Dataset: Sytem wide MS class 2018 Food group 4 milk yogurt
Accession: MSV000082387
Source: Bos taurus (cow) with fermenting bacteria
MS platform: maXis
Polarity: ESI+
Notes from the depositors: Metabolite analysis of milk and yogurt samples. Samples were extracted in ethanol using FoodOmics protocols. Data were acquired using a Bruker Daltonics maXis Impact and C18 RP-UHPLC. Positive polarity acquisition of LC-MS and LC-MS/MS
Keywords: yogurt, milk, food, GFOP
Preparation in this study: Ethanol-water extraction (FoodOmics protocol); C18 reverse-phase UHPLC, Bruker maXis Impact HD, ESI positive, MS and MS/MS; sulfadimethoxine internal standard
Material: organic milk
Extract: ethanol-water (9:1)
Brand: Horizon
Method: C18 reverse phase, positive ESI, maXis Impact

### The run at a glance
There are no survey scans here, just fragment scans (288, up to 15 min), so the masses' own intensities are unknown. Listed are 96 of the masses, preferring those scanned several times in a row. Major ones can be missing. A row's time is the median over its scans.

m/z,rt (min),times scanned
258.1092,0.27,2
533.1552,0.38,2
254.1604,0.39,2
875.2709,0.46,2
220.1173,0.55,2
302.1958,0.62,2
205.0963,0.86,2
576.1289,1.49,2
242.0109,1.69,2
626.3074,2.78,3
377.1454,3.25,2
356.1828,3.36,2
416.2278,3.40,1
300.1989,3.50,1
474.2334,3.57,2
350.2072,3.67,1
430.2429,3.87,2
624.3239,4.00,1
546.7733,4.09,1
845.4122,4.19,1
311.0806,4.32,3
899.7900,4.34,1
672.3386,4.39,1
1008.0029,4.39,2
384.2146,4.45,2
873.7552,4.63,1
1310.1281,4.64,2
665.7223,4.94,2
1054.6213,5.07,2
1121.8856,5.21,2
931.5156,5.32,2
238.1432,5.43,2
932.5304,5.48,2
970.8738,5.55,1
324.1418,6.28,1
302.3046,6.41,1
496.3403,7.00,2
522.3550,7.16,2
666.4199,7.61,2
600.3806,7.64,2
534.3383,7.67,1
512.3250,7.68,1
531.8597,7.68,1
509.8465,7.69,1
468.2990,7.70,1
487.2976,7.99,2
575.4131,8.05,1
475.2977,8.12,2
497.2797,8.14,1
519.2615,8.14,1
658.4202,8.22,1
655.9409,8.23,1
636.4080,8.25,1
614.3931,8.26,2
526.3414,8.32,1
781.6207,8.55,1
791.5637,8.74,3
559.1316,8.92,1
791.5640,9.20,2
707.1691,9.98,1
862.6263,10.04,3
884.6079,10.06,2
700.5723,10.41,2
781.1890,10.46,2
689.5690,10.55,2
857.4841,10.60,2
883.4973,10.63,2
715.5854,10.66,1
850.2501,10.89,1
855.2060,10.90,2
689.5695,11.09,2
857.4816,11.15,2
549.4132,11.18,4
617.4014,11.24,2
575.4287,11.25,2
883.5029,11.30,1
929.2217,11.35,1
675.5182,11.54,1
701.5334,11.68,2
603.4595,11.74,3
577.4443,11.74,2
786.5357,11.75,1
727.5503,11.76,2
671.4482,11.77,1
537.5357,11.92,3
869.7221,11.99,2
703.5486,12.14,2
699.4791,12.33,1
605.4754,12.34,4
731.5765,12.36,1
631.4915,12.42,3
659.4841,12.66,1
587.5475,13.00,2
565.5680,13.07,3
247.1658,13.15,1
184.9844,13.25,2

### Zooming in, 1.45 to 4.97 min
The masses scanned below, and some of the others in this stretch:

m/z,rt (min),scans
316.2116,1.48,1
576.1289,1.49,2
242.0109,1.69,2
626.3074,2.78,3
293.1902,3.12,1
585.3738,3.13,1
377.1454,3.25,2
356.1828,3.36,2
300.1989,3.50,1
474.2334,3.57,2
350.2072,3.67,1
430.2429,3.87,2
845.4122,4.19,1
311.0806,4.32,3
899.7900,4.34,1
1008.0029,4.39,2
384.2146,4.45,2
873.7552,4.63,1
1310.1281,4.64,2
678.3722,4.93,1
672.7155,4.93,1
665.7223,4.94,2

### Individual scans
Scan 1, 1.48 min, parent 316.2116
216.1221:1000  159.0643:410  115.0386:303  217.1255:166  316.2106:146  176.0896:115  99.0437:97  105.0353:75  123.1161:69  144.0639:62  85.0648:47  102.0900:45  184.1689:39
Tentatively COC(=O)CCC(=O)OCCN1C(C)(C)CC(O)CC1(C)C (C16H29NO5, [M+H]+).
Structure candidates for C16H29NO5 [M+H]+, most likely first: COC(=O)CCC(=O)OCCN1C(C)(C)CC(O)CC1(C)C (0.64); C=C(CC(=O)OC)OOCCN1C(C)(C)CC(O)CC1(C)C (0.06); COC(=O)CCC(=O)OCCN1C(C)(C)CCC(O)C1(C)C (0.03); none of these (0.27)
Peaks: 316.2106 precursor; 216.1221 C10H18NO4+; 159.0643 C7H11O4+; 144.0639 C6H10NO3+; 123.1161 C9H15+; 115.0386 C5H7O3+; 102.0900 C5H12NO+; 99.0437 C5H7O2+; 85.0648 C5H9O+

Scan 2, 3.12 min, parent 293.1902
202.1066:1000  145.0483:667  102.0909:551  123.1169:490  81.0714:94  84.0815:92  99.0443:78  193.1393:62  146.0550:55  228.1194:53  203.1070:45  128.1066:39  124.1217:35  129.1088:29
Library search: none. No formula scored well. Small ions: 123.1169 C9H15+, 84.0815 C5H10N+.

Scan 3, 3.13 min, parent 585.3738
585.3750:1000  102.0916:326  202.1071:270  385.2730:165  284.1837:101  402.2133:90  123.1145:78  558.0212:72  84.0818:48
Likely formula C30H52N2O9 ([M+H]+, ion C30H53N2O9+).
Peaks: 585.3750 precursor; 402.2133 C19H32NO8+; 284.1837 C15H26NO4+; 202.1071 C9H16NO4+; 102.0916 C5H12NO+

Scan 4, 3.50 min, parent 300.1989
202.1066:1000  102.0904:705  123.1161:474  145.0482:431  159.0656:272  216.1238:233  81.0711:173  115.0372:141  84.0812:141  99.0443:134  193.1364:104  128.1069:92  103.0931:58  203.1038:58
Reads as magnesium adduct ion (MgC12H31NO4Na+).

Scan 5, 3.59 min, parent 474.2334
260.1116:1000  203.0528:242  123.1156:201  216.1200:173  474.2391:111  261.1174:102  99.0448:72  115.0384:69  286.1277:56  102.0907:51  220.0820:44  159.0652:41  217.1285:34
Best ion formula, uncertain: C22H36NO10+.
Peaks: 286.1277 C13H20NO6+; 260.1116 C11H18NO6+; 220.0820 C8H14NO6+; 203.0528 C8H11O6+; 159.0652 C7H11O4+; 123.1156 C9H15+; 115.0384 C5H7O3+; 102.0907 C5H12NO+; 99.0448 C5H7O2+

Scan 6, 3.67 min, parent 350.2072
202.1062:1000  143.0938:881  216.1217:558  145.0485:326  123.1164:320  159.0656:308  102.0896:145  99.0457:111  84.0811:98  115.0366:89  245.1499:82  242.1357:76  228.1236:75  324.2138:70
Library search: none. Formula candidates: C18H28N3O4+ 0.36. Small ions: 123.1164 C9H15+, 84.0811 C5H10N+.

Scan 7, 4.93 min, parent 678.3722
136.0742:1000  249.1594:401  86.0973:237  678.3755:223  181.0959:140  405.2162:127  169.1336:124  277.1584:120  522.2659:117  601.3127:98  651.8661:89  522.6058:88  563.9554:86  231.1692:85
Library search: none. No formula scored well. Small ions: 169.1336 C9H17N2O+, 86.0973 C5H12N+. Possible markers: 86.0973 (leucine or isoleucine immonium).

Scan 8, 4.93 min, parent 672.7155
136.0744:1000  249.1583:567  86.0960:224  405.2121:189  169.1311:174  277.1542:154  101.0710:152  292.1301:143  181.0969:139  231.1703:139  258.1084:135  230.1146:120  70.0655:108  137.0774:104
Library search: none. No formula scored well. Small ions: 101.0710 C4H9N2O+, 86.0960 C5H12N+, 70.0655 C4H8N+. Possible markers: 86.0960 (leucine or isoleucine immonium).

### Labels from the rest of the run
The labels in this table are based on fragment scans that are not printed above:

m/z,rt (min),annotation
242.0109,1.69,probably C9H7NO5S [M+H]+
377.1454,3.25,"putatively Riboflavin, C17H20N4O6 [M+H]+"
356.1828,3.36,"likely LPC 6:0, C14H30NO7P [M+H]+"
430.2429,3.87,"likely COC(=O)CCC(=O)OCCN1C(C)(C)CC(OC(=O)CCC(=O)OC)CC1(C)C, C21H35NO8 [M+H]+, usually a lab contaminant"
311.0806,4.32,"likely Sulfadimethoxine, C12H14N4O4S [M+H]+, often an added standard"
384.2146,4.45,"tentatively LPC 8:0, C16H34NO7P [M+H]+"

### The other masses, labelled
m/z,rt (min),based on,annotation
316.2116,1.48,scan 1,"tentatively COC(=O)CCC(=O)OCCN1C(C)(C)CC(O)CC1(C)C, C16H29NO5 [M+H]+, usually a lab contaminant"
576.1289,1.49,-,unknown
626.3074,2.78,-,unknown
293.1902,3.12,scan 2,unknown
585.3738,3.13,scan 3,probably C30H52N2O9 [M+H]+
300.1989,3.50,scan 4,probably a magnesium adduct ion
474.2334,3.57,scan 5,tentatively C22H36NO10+
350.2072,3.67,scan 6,unknown
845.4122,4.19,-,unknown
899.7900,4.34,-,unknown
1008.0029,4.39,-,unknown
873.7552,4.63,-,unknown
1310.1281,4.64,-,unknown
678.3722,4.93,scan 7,unknown
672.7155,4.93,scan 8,unknown
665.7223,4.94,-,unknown